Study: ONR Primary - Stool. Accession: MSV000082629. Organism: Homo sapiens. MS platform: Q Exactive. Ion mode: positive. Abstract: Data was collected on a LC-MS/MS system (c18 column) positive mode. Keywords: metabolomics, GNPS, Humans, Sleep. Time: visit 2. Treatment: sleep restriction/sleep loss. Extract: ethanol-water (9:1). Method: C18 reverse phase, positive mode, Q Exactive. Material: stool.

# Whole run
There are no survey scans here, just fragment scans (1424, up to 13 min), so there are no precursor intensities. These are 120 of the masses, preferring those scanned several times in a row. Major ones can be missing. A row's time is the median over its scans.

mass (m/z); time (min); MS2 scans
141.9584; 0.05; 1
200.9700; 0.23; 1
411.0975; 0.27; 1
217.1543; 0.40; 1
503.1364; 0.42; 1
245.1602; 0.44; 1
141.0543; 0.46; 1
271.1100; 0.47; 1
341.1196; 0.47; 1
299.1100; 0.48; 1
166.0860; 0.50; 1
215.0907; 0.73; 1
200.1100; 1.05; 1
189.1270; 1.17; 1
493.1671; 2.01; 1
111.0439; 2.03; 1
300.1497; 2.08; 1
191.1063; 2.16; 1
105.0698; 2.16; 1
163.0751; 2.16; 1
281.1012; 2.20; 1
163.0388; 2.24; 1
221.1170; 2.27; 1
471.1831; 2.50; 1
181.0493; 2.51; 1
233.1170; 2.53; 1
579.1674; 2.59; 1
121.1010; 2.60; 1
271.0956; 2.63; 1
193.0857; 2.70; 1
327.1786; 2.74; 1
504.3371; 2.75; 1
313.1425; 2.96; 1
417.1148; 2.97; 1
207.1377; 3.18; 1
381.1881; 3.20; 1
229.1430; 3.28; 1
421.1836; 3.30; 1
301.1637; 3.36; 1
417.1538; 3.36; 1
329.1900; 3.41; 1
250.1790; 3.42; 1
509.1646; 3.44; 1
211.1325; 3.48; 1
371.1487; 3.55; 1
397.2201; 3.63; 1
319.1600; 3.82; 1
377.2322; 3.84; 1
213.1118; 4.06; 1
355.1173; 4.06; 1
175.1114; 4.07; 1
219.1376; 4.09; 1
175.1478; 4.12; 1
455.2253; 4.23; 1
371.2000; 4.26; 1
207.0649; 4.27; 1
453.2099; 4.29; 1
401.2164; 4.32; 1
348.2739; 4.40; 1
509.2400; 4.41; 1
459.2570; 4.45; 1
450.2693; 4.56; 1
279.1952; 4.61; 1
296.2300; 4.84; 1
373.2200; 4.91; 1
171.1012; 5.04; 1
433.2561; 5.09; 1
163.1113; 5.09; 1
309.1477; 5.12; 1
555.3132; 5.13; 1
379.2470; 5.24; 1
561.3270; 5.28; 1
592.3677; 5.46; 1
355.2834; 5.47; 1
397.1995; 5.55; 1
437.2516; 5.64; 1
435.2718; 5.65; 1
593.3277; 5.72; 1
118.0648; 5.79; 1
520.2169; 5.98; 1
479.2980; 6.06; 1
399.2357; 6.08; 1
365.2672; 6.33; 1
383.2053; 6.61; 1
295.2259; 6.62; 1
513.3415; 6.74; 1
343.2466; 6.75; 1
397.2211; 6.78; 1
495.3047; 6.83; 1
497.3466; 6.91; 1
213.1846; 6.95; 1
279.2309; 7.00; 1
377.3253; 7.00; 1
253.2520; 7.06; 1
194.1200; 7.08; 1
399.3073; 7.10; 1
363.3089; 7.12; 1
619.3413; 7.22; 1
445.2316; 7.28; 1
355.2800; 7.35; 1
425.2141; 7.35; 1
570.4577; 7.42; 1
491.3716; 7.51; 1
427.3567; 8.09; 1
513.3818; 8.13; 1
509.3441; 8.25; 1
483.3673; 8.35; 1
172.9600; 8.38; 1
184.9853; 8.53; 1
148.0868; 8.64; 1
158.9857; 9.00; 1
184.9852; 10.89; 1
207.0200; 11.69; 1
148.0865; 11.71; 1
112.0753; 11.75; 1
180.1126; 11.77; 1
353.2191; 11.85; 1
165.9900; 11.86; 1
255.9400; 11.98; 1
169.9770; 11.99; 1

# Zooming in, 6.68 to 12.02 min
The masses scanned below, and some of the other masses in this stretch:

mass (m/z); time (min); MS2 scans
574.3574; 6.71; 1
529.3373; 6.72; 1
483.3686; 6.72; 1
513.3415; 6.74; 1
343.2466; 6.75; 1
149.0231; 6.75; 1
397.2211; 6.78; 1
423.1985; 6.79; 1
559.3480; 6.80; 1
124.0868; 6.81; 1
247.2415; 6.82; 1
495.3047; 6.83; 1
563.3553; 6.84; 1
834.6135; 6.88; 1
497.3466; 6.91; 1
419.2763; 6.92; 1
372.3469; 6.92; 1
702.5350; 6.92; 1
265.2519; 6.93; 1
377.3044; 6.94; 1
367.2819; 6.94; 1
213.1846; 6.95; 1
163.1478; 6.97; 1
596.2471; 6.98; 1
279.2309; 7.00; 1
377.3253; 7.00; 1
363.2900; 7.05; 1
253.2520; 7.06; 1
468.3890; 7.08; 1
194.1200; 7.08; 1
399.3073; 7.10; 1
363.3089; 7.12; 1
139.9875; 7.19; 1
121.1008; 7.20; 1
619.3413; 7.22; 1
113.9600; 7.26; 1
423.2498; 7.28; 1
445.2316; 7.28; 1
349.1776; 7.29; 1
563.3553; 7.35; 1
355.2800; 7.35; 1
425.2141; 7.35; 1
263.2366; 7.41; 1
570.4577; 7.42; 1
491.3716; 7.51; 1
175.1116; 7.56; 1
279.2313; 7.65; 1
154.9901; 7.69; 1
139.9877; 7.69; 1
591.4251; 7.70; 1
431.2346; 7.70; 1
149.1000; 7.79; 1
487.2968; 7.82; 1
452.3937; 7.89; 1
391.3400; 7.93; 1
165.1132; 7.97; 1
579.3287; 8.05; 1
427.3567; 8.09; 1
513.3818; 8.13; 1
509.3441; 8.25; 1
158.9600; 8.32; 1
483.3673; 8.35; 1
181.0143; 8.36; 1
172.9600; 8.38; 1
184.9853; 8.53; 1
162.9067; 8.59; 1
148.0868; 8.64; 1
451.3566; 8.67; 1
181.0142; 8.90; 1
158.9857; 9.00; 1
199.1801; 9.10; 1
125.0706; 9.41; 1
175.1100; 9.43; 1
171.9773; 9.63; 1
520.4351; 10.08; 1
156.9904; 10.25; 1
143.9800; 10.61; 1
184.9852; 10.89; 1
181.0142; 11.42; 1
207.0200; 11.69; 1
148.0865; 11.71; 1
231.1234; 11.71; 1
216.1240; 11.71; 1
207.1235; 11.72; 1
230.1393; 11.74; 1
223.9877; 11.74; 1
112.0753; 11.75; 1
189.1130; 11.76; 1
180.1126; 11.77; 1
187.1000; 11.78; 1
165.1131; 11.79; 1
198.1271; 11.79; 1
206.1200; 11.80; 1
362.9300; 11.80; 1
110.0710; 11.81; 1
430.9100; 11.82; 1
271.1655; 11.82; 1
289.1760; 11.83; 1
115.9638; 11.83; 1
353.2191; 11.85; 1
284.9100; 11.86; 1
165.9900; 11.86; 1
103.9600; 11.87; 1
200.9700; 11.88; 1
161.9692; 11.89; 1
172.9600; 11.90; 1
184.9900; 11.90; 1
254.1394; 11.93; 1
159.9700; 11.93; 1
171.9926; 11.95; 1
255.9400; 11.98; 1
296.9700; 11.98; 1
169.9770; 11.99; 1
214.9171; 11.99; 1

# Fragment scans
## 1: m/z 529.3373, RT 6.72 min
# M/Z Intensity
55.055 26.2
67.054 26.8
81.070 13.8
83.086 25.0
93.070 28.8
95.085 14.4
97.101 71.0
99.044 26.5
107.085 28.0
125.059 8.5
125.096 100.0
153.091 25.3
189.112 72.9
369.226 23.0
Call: Ranked ion formulas (unconfirmed): C28H49O9+, score 0.64; C29H45N4O5+, score 0.34. Top candidate: [M+H]+ of C28H48O9. Under C28H49O9+: assigned product ions: 369.226 C20H33O6+, 189.112 C9H17O4+, 153.091 C9H13O2+, 125.096 C8H13O+, 125.059 C7H9O2+, 107.085 C8H11+, 99.044 C5H7O2+, 97.101 C7H13+, 95.085 C7H11+, 93.070 C7H9+, 83.086 C6H11+, 81.070 C6H9+, 67.054 C5H7+, 55.055 C4H7+.

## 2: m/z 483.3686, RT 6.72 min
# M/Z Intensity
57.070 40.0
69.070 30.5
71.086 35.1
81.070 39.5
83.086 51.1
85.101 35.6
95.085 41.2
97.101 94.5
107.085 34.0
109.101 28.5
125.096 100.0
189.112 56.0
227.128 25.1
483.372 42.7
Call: Ranked ion formulas (unconfirmed): C28H51O6+, score 0.44. Small ions: 125.096 C8H13O+, 109.101 C8H13+, 107.085 C8H11+, 97.101 C7H13+, 95.085 C7H11+, 85.101 C6H13+, 83.086 C6H11+, 81.070 C6H9+, 71.086 C5H11+, 69.070 C5H9+, 57.070 C4H9+.

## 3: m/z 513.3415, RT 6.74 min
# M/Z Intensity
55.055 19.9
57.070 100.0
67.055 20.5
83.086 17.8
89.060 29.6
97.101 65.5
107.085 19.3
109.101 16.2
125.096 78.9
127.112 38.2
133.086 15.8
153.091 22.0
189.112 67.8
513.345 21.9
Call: Ion formula probably C28H49O8+. Another ion of the same compound would help confirm this. (p = 0.87).
Peak assignments:
  m/z 513.345 precursor
  m/z 189.112 C9H17O4+
  m/z 153.091 C9H13O2+
  m/z 127.112 C8H15O+
  m/z 125.096 C8H13O+
  m/z 109.101 C8H13+
  m/z 107.085 C8H11+
  m/z 97.101 C7H13+
  m/z 83.086 C6H11+
  m/z 67.055 C5H7+
  m/z 57.070 C4H9+
  m/z 55.055 C4H7+

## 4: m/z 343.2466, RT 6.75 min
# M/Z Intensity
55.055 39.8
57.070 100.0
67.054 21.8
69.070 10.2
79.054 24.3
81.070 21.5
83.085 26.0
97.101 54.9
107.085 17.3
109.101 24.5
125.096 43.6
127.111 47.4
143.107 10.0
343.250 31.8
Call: Ion formula probably C19H35O5+.
Peak assignments:
  m/z 343.250 precursor
  m/z 143.107 C8H15O2+
  m/z 127.111 C8H15O+
  m/z 125.096 C8H13O+
  m/z 109.101 C8H13+
  m/z 107.085 C8H11+
  m/z 97.101 C7H13+
  m/z 83.085 C6H11+
  m/z 81.070 C6H9+
  m/z 79.054 C6H7+
  m/z 69.070 C5H9+
  m/z 67.054 C5H7+
  m/z 57.070 C4H9+
  m/z 55.055 C4H7+

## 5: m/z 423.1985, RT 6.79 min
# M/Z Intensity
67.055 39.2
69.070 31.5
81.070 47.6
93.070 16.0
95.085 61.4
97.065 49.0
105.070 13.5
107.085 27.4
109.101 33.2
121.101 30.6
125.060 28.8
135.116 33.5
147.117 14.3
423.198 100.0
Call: C20H32NaO8+; most likely C20H32O8 as [M+Na]+. No structure assigned. (p = 0.81). Likely class: Carboxylic acids and derivatives. Another ion of the same compound would help confirm this.
Peak assignments:
  m/z 423.198 precursor
  m/z 147.117 C11H15+
  m/z 135.116 C10H15+
  m/z 125.060 C7H9O2+
  m/z 121.101 C9H13+
  m/z 109.101 C8H13+
  m/z 107.085 C8H11+
  m/z 105.070 C8H9+
  m/z 97.065 C6H9O+
  m/z 95.085 C7H11+
  m/z 93.070 C7H9+
  m/z 81.070 C6H9+
  m/z 69.070 C5H9+
  m/z 67.055 C5H7+

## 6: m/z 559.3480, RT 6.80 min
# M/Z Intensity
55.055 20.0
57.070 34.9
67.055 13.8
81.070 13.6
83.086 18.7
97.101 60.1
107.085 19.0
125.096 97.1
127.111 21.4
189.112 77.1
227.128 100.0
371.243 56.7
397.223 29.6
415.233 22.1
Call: Ion formula probably C29H51O10+.
Peak assignments:
  m/z 415.233 C21H35O8+
  m/z 397.223 C21H33O7+
  m/z 371.243 C20H35O6+
  m/z 227.128 C12H19O4+
  m/z 189.112 C9H17O4+
  m/z 127.111 C8H15O+
  m/z 125.096 C8H13O+
  m/z 107.085 C8H11+
  m/z 97.101 C7H13+
  m/z 83.086 C6H11+
  m/z 81.070 C6H9+
  m/z 67.055 C5H7+
  m/z 57.070 C4H9+
  m/z 55.055 C4H7+

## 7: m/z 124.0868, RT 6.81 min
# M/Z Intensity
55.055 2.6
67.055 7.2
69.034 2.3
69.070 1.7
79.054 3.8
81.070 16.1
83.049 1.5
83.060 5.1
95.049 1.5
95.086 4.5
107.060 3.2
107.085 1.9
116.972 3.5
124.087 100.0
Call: Ion formula C6H10N3+; adduct and structure open.

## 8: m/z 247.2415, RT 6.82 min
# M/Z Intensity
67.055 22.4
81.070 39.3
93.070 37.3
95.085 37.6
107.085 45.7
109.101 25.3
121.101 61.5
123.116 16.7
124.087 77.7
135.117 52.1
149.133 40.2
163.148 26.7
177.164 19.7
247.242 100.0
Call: Ion formula C18H31+; adduct and structure open. (p = 1.00).
Peak assignments:
  m/z 247.242 precursor
  m/z 177.164 C13H21+ (loss of C5H10)
  m/z 163.148 C12H19+ (loss of C6H12)
  m/z 149.133 C11H17+ (loss of C7H14)
  m/z 135.117 C10H15+
  m/z 123.116 C9H15+
  m/z 121.101 C9H13+
  m/z 109.101 C8H13+
  m/z 107.085 C8H11+
  m/z 95.085 C7H11+
  m/z 93.070 C7H9+
  m/z 81.070 C6H9+
  m/z 67.055 C5H7+

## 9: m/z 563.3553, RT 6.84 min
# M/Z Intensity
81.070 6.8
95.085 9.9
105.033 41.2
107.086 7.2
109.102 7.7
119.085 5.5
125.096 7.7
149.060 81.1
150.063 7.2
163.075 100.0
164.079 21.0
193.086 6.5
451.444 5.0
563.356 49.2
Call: Ranked ion formulas (unconfirmed): C32H51O8+, score 0.18. Small ions: 125.096 C8H13O+, 119.085 C9H11+, 109.102 C8H13+, 107.086 C8H11+, 95.085 C7H11+, 81.070 C6H9+.

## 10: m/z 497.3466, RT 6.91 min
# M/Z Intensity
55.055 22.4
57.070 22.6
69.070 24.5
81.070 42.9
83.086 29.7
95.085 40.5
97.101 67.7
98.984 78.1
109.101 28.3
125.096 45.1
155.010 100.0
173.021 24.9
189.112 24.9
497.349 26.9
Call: Small ions: 125.096 C8H13O+, 109.101 C8H13+, 97.101 C7H13+, 95.085 C7H11+, 83.086 C6H11+, 81.070 C6H9+, 69.070 C5H9+, 57.070 C4H9+, 55.055 C4H7+.

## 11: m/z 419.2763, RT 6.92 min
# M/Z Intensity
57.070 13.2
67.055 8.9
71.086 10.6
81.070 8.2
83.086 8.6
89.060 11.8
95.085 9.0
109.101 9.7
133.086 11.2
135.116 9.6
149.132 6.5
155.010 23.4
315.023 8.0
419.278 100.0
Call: C23H40NaO5+; most likely C23H40O5 as [M+Na]+. No structure assigned. Another ion of the same compound would help confirm this. (p = 0.83).
Peak assignments:
  m/z 419.278 precursor
  m/z 149.132 C11H17+
  m/z 135.116 C10H15+
  m/z 109.101 C8H13+
  m/z 95.085 C7H11+
  m/z 83.086 C6H11+
  m/z 81.070 C6H9+
  m/z 71.086 C5H11+
  m/z 67.055 C5H7+
  m/z 57.070 C4H9+

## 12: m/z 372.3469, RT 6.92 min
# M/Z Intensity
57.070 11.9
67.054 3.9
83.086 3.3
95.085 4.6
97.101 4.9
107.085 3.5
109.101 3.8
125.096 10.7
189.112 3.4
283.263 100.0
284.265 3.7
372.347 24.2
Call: Likely 2-hexadecanoyloxyethyl-(2-hydroxyethyl)-dimethylazanium, CCCCCCCCCCCCCCCC(=O)OCC[N+](C)(C)CCO or a close isomer (C22H46NO3, [M]+). (p = 0.76).
Peak assignments:
  m/z 372.347 precursor
  m/z 283.263 C18H35O2+ (loss of C4H11NO)
  m/z 125.096 C8H13O+
  m/z 97.101 C7H13+
  m/z 95.085 C7H11+
  m/z 57.070 C4H9+

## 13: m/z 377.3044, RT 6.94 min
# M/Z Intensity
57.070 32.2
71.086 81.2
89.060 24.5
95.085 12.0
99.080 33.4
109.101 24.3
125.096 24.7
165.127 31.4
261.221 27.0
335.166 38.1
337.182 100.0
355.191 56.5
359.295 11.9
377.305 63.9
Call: Ion formula probably C24H41O3+. (p = 0.82).
Peak assignments:
  m/z 377.305 precursor
  m/z 359.295 C24H39O2+ (loss of H2O)
  m/z 261.221 C18H29O+
  m/z 165.127 C11H17O+
  m/z 125.096 C8H13O+
  m/z 109.101 C8H13+
  m/z 99.080 C6H11O+
  m/z 95.085 C7H11+
  m/z 71.086 C5H11+
  m/z 57.070 C4H9+

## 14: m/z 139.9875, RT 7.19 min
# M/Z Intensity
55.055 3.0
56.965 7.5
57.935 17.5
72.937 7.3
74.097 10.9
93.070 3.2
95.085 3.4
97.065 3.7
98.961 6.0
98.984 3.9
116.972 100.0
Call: Likely inorganic or metal-containing ion. (p = 0.80)

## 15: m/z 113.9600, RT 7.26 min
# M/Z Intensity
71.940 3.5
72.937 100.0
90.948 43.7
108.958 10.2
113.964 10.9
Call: Likely inorganic or metal-containing ion. (p = 0.80)

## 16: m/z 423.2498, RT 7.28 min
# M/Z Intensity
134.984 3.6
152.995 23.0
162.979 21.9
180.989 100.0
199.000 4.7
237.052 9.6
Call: [M+H]+ of C20H39O7P; best candidate, uncertain: dibutyl 2-dibutoxyphosphorylbutanedioate, CCCCOC(=O)CC(C(=O)OCCCC)P(=O)(OCCCC)OCCCC. (p = 0.64). Likely class: Organic phosphonic acids and derivatives.
Ranked candidates for C20H39O7P [M+H]+:
  dibutyl 2-dibutoxyphosphorylbutanedioate, CCCCOC(=O)CC(C(=O)OCCCC)P(=O)(OCCCC)OCCCC (64%)
  other (36%)
Peak assignments:
  m/z 237.052 C8H14O6P+
  m/z 199.000 C4H8O7P+
  m/z 180.989 C4H6O6P+
  m/z 162.979 C4H4O5P+
  m/z 152.995 C3H6O5P+

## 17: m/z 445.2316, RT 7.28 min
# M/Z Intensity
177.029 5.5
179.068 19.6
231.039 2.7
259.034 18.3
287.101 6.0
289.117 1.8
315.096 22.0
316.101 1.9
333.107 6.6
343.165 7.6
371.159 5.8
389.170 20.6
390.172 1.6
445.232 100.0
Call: Comes out with scan 16, and together they fit one molecule, C20H39O7P, as [M+H]+ there and [M+Na]+ here. [M+Na]+ of C20H39O7P; best candidate, uncertain: dibutyl 2-dibutoxyphosphorylbutanedioate, CCCCOC(=O)CC(C(=O)OCCCC)P(=O)(OCCCC)OCCCC. (p = 0.54). Likely class: Organic phosphonic acids and derivatives.
Ranked candidates for C20H39O7P [M+Na]+:
  dibutyl 2-dibutoxyphosphorylbutanedioate, CCCCOC(=O)CC(C(=O)OCCCC)P(=O)(OCCCC)OCCCC (54%)
  CC(C)COC(=O)CC(C(=O)OCC(C)C)P(=O)(OCC(C)C)OCC(C)C (in silico) (6%)
  other (40%)
Peak assignments:
  m/z 445.232 precursor
  m/z 389.170 C16H31NaO7P+ (loss of C4H8)
  m/z 371.159 C16H29NaO6P+ (loss of C4H10O)
  m/z 343.165 C15H29NaO5P+
  m/z 333.107 C12H23NaO7P+
  m/z 315.096 C12H21NaO6P+
  m/z 289.117 C11H23NaO5P+
  m/z 287.101 C11H21NaO5P+
  m/z 259.034 C8H13NaO6P+
  m/z 231.039 C7H13NaO5P+
  m/z 179.068 C8H12NaO3+
  m/z 177.029 C4H11NaO4P+

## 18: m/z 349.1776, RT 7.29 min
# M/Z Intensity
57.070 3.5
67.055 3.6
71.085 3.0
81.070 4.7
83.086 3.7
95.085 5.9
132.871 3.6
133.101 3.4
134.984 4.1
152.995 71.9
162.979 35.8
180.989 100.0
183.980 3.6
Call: Ranked ion formulas (unconfirmed): C16H30O6P+, score 0.19. Small ions: 95.085 C7H11+.

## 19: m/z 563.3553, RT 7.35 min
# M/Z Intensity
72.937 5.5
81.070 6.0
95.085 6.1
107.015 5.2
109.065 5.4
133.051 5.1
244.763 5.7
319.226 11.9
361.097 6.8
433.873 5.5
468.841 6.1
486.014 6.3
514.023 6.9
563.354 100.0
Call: Ion formula probably C30H52NaO8+. A better scan would help confirm this.

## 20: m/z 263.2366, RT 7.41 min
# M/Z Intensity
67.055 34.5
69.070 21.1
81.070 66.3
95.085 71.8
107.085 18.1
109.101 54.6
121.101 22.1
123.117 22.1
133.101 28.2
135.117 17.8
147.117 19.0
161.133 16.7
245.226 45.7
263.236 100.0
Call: Ion formula C18H31O+; adduct and structure open. (p = 1.00). Likely class: Fatty Acyls.
Peak assignments:
  m/z 263.236 precursor
  m/z 245.226 C18H29+ (loss of H2O)
  m/z 161.133 C12H17+
  m/z 147.117 C11H15+
  m/z 135.117 C10H15+
  m/z 133.101 C10H13+
  m/z 123.117 C9H15+
  m/z 121.101 C9H13+
  m/z 109.101 C8H13+
  m/z 107.085 C8H11+
  m/z 95.085 C7H11+
  m/z 81.070 C6H9+
  m/z 69.070 C5H9+
  m/z 67.055 C5H7+

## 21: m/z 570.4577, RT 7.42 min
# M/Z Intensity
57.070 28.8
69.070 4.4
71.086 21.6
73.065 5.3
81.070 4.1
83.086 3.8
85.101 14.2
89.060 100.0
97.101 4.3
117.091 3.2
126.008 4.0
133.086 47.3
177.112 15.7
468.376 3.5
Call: Tentatively CCCCCCCCCCCCCOCCOCCOCCOCCOCCOCCOCCOCCO or a related isomer (C29H60O9, [M+NH4]+). (p = 0.54). Likely class: Organooxygen compounds.
Peak assignments:
  m/z 177.112 C8H17O4+
  m/z 133.086 C6H13O3+
  m/z 97.101 C7H13+
  m/z 89.060 C4H9O2+
  m/z 85.101 C6H13+
  m/z 81.070 C6H9+
  m/z 73.065 C4H9O+
  m/z 71.086 C5H11+
  m/z 69.070 C5H9+
  m/z 57.070 C4H9+

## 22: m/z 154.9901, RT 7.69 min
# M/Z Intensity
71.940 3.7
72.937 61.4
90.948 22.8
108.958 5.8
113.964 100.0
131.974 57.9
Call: Likely inorganic or metal-containing ion. (p = 0.80)

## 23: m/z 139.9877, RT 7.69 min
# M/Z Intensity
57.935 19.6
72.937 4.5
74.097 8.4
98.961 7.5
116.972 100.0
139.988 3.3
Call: Likely inorganic or metal-containing ion. A better scan would help confirm this. (p = 0.78)

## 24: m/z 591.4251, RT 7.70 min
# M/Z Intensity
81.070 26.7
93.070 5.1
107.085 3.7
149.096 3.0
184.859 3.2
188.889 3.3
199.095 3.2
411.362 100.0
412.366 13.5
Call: Tentatively CCC(CCC(C)C1CCC2C3C(=O)C=C4CC(OC5OC(CO)C(O)C(O)C5O)CCC4(C)C3CCC12C)C(C)C or a related isomer (C35H58O7, [M+H]+). (p = 0.64). Likely class: Steroids and steroid derivatives.
Peak assignments:
  m/z 411.362 C29H47O+
  m/z 93.070 C7H9+
  m/z 81.070 C6H9+

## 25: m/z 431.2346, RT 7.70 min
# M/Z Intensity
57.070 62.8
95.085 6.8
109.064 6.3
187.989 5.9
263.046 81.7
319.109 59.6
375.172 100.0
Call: C25H36O4P+; most likely C25H35O4P as [M+H]+. No structure assigned. (p = 0.73). Likely class: Organic phosphoric acids and derivatives.
Peak assignments:
  m/z 375.172 C21H28O4P+ (loss of C4H8)
  m/z 319.109 C17H20O4P+
  m/z 263.046 C13H12O4P+
  m/z 109.064 C7H9O+
  m/z 95.085 C7H11+
  m/z 57.070 C4H9+

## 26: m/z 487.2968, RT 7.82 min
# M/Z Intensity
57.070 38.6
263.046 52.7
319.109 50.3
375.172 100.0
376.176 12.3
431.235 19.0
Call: [M+H]+ of C29H43O4P; best candidate, uncertain: CC(C)(C)c1cc2c(c(C(C)(C)C)c1)OP(=O)(O)Oc1c(cc(C(C)(C)C)cc1C(C)(C)C)C2. (p = 0.53). Likely class: Organic phosphoric acids and derivatives.
Ranked candidates for C29H43O4P [M+H]+:
  CC(C)(C)c1cc2c(c(C(C)(C)C)c1)OP(=O)(O)Oc1c(cc(C(C)(C)C)cc1C(C)(C)C)C2 (53%)
  CC(C)(C)c1ccc2c(C(C)(C)C)c1Cc1c(C(C)(C)C)ccc(c1C(C)(C)C)OP(=O)(O)O2 (4%)
  COP1(=O)Oc2c(cc(C(C)(C)C)cc2C(C)(C)C)-c2cc(C(C)(C)C)cc(C(C)(C)C)c2O1 (4%)
  CC(C)(C)c1cc2c(c(C(C)(C)C)c1)Cc1c(cc(C(C)(C)C)cc1C(C)(C)C)OP(=O)(O)O2 (4%)
  other (35%)
Peak assignments:
  m/z 431.235 C25H36O4P+ (loss of C4H8)
  m/z 375.172 C21H28O4P+
  m/z 319.109 C17H20O4P+
  m/z 263.046 C13H12O4P+
  m/z 57.070 C4H9+

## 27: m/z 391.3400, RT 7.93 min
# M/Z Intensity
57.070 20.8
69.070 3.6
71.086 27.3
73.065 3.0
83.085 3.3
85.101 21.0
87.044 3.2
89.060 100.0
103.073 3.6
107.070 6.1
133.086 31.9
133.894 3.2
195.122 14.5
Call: Tentatively 2-[2-[2-(2-tetradecoxyethoxy)ethoxy]ethoxy]ethanol, CCCCCCCCCCCCCCOCCOCCOCCOCCO or a related isomer (C22H46O5, [M+H]+). (p = 0.65). Likely class: Organooxygen compounds.
Peak assignments:
  m/z 195.122 C8H19O5+
  m/z 107.070 C4H11O3+
  m/z 85.101 C6H13+
  m/z 71.086 C5H11+
  m/z 57.070 C4H9+

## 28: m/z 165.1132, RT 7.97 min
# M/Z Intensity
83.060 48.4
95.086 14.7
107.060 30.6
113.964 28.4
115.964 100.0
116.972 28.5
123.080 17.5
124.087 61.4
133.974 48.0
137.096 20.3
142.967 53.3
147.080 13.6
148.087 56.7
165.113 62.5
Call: Ion formula probably C8H13N4+.

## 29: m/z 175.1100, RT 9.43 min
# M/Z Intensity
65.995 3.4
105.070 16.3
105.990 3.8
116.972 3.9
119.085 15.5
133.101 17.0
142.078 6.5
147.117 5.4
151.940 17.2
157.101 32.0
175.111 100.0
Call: C12H15O+; most likely C12H14O as [M+H]+. No structure assigned. (p = 0.87).
Peak assignments:
  m/z 175.111 precursor
  m/z 157.101 C12H13+ (loss of H2O)
  m/z 147.117 C11H15+ (loss of CO)
  m/z 142.078 C11H10+•
  m/z 133.101 C10H13+ (loss of C2H2O)
  m/z 119.085 C9H11+ (loss of C3H4O)
  m/z 105.070 C8H9+ (loss of C4H6O)

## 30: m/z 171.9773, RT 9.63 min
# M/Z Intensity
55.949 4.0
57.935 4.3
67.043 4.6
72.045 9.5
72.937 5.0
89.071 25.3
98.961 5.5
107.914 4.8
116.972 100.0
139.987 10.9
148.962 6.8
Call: No annotation.

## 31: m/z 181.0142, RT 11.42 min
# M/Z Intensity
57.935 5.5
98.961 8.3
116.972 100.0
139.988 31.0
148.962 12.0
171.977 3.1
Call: Likely inorganic or metal-containing ion. (p = 0.80)

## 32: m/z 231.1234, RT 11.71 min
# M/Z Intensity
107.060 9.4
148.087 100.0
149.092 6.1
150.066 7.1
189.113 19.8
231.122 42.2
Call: Ion formula probably C12H15N4O+. (p = 0.68).
Peak assignments:
  m/z 231.122 precursor
  m/z 189.113 C10H13N4+ (loss of C2H2O)
  m/z 150.066 C7H8N3O+ (loss of C5H7N)
  m/z 148.087 C8H10N3+ (loss of C4H5NO)
  m/z 107.060 C6H7N2+

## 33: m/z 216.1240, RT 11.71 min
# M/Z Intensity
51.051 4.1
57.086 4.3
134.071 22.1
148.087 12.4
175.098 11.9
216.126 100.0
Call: Ranked ion formulas (unconfirmed): C11H14N5+, score 0.85. Under C11H14N5+: fragments: 175.098 C9H11N4+, 148.087 C8H10N3+, 134.071 C7H8N3+.

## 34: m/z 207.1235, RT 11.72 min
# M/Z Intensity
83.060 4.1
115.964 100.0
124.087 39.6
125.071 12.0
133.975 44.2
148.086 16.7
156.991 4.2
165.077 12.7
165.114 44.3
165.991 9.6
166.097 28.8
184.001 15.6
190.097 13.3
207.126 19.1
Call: Ion formula C10H15N4O+; adduct and structure open. (p = 0.95).
Peak assignments:
  m/z 190.097 C10H12N3O+ (loss of NH3)
  m/z 166.097 C8H12N3O+ (loss of C2H3N)
  m/z 165.114 C8H13N4+ (loss of C2H2O)
  m/z 165.077 C7H9N4O+ (loss of C3H6)
  m/z 148.086 C8H10N3+ (loss of C2H5NO)
  m/z 125.071 C6H9N2O+ (loss of C4H6N2)
  m/z 124.087 C6H10N3+ (loss of C4H5NO)
  m/z 83.060 C4H7N2+

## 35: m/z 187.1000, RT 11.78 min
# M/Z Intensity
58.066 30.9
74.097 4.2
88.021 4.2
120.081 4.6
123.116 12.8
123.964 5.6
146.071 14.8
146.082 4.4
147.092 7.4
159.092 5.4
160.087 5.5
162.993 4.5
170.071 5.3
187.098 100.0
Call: Small ions: 120.081 C8H10N+, 74.097 C4H12N+, 58.066 C3H8N+.

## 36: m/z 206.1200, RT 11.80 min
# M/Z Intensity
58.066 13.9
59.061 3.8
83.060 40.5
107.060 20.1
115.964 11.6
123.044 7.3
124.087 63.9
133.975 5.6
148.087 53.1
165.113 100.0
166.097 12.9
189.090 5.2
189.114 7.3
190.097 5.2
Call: Small ions: 58.066 C3H8N+.

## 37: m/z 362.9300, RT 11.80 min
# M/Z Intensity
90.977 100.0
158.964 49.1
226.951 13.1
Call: Likely salt cluster ion. (p = 0.97)

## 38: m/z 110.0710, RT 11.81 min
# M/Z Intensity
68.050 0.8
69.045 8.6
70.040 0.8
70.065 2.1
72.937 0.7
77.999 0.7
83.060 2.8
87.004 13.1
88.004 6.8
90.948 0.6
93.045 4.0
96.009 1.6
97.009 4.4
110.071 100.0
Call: Ion formula C5H8N3+; adduct and structure open. A better scan would help confirm this.

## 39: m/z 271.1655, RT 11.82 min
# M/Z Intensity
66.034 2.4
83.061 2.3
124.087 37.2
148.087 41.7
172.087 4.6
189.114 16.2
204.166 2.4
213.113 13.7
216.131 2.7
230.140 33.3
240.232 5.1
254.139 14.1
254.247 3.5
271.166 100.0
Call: Ion formula probably C14H19N6+. (p = 0.58).
Peak assignments:
  m/z 271.166 precursor
  m/z 254.139 C14H16N5+ (loss of NH3)
  m/z 230.140 C12H16N5+ (loss of C2H3N)
  m/z 213.113 C12H13N4+ (loss of C2H6N2)
  m/z 189.114 C10H13N4+ (loss of C4H6N2)
  m/z 172.087 C10H10N3+ (loss of C4H9N3)
  m/z 148.087 C8H10N3+
  m/z 124.087 C6H10N3+
  m/z 83.061 C4H7N2+
  m/z 66.034 C4H4N+

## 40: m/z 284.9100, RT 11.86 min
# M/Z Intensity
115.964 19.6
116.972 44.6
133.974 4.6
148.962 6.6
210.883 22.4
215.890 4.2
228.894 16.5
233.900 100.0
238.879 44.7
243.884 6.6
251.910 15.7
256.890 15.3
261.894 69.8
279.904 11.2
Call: Likely inorganic or metal-containing ion. (p = 0.80)

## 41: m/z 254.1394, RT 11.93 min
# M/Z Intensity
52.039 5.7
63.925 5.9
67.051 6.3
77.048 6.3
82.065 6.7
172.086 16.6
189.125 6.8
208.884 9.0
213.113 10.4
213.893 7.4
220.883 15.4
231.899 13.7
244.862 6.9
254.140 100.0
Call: Ion formula probably C14H16N5+. Another ion of the same compound would help confirm this.

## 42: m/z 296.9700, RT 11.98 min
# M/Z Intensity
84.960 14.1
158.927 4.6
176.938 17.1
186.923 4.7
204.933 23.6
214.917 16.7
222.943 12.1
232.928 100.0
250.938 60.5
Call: Likely inorganic or metal-containing ion. (p = 0.80)

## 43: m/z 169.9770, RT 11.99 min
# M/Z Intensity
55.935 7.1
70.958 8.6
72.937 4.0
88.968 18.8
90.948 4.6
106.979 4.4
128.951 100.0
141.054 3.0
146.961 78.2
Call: Likely inorganic or metal-containing ion. (p = 0.80)

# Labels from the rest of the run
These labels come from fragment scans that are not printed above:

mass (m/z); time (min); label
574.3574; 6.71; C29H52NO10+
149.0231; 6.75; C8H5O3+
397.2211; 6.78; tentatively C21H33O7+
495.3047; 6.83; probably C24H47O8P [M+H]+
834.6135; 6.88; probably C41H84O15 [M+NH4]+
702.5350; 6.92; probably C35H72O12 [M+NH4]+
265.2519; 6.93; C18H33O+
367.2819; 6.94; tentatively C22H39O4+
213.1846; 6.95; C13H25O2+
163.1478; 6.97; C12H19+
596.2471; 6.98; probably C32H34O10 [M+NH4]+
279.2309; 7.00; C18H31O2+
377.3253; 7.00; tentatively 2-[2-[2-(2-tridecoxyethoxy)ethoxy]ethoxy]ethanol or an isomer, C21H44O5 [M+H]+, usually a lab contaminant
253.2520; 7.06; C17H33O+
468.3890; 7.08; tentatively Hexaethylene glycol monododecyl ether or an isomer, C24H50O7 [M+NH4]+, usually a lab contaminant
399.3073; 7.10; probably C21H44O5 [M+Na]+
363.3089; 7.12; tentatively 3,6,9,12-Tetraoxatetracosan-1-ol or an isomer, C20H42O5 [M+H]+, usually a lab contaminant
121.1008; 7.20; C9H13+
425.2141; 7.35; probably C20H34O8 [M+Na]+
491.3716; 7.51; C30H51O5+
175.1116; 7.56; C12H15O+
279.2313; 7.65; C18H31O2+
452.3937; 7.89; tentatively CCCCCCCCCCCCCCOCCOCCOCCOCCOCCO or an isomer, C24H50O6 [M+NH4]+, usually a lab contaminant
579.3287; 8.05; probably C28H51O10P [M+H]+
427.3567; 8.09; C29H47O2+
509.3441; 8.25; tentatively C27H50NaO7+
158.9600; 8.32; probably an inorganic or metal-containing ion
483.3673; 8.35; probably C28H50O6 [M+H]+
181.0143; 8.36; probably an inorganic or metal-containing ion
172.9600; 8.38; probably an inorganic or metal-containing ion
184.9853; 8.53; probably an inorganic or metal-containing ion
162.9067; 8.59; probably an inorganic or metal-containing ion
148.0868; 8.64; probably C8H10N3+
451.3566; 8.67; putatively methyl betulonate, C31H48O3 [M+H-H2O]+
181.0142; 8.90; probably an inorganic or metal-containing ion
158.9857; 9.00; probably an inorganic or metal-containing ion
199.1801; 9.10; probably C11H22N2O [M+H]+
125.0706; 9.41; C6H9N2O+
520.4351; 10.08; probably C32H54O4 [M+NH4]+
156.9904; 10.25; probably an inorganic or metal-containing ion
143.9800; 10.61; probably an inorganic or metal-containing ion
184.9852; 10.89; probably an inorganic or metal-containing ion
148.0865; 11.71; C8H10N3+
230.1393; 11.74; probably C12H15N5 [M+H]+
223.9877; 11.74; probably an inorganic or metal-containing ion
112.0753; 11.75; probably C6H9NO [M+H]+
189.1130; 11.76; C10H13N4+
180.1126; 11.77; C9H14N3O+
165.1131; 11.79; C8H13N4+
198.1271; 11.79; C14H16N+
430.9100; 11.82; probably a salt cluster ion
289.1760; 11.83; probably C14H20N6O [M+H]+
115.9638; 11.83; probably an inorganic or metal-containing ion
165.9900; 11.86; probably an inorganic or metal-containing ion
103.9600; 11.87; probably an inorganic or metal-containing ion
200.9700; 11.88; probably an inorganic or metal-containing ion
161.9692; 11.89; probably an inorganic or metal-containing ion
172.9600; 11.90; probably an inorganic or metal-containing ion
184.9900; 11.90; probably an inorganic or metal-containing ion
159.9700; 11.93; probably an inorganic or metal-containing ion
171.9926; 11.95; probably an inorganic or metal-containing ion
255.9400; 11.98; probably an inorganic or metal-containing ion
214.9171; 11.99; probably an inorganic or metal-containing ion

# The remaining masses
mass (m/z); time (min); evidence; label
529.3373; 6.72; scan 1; no label
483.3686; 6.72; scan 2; no label
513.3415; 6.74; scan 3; tentatively C28H49O8+
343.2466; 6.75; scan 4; tentatively C19H35O5+
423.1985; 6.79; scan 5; probably C20H32O8 [M+Na]+
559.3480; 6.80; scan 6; tentatively C29H51O10+
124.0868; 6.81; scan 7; probably C6H10N3+
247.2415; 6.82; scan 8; C18H31+
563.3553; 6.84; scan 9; no label
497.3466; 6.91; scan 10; no label
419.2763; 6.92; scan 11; probably C23H40O5 [M+Na]+
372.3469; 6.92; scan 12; likely 2-hexadecanoyloxyethyl-(2-hydroxyethyl)-dimethylazanium or an isomer, C22H46NO3 [M]+
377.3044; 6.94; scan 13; tentatively C24H41O3+
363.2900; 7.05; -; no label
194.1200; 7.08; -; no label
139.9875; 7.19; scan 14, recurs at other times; probably an inorganic or metal-containing ion (perhaps background, or a peak's tail)
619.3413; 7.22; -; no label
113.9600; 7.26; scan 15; probably an inorganic or metal-containing ion
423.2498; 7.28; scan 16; tentatively dibutyl 2-dibutoxyphosphorylbutanedioate, C20H39O7P [M+H]+, usually a lab contaminant
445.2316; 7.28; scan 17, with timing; probably [M+Na]+ of the molecule that gives 423.2498 (tentatively dibutyl 2-dibutoxyphosphorylbutanedioate), usually a lab contaminant
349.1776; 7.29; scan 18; no label
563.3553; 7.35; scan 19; tentatively C30H52NaO8+
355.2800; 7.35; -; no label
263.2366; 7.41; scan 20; C18H31O+
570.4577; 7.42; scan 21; tentatively CCCCCCCCCCCCCOCCOCCOCCOCCOCCOCCOCCOCCO or an isomer, C29H60O9 [M+NH4]+, usually a lab contaminant
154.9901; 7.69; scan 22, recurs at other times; probably an inorganic or metal-containing ion (perhaps background, or a peak's tail)
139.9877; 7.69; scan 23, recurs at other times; probably an inorganic or metal-containing ion (perhaps background, or a peak's tail)
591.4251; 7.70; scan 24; tentatively CCC(CCC(C)C1CCC2C3C(=O)C=C4CC(OC5OC(CO)C(O)C(O)C5O)CCC4(C)C3CCC12C)C(C)C or an isomer, C35H58O7 [M+H]+
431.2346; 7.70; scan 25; probably C25H35O4P [M+H]+
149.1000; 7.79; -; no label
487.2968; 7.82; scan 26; tentatively CC(C)(C)c1cc2c(c(C(C)(C)C)c1)OP(=O)(O)Oc1c(cc(C(C)(C)C)cc1C(C)(C)C)C2, C29H43O4P [M+H]+, usually a lab contaminant
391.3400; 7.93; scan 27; tentatively 2-[2-[2-(2-tetradecoxyethoxy)ethoxy]ethoxy]ethanol or an isomer, C22H46O5 [M+H]+, usually a lab contaminant
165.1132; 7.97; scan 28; tentatively C8H13N4+
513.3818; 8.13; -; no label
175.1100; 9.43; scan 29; probably C12H14O [M+H]+
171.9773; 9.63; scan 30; no label
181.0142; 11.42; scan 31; probably an inorganic or metal-containing ion
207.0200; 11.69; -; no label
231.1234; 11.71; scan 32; tentatively C12H15N4O+
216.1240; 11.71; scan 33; no label
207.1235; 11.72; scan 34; C10H15N4O+
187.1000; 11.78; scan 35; no label
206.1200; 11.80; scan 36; no label
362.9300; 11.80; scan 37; probably a salt cluster ion
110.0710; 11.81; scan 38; probably C5H8N3+
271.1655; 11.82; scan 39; tentatively C14H19N6+
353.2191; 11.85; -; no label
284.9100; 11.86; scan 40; probably an inorganic or metal-containing ion
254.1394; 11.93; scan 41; tentatively C14H16N5+
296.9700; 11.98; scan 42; probably an inorganic or metal-containing ion
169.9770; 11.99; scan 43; probably an inorganic or metal-containing ion

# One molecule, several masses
- At 7.28 min, 2 masses probably come from one molecule, tentatively dibutyl 2-dibutoxyphosphorylbutanedioate (C20H39O7P), usually a lab contaminant: 423.2498 [M+H]+ and 445.2316 [M+Na]+.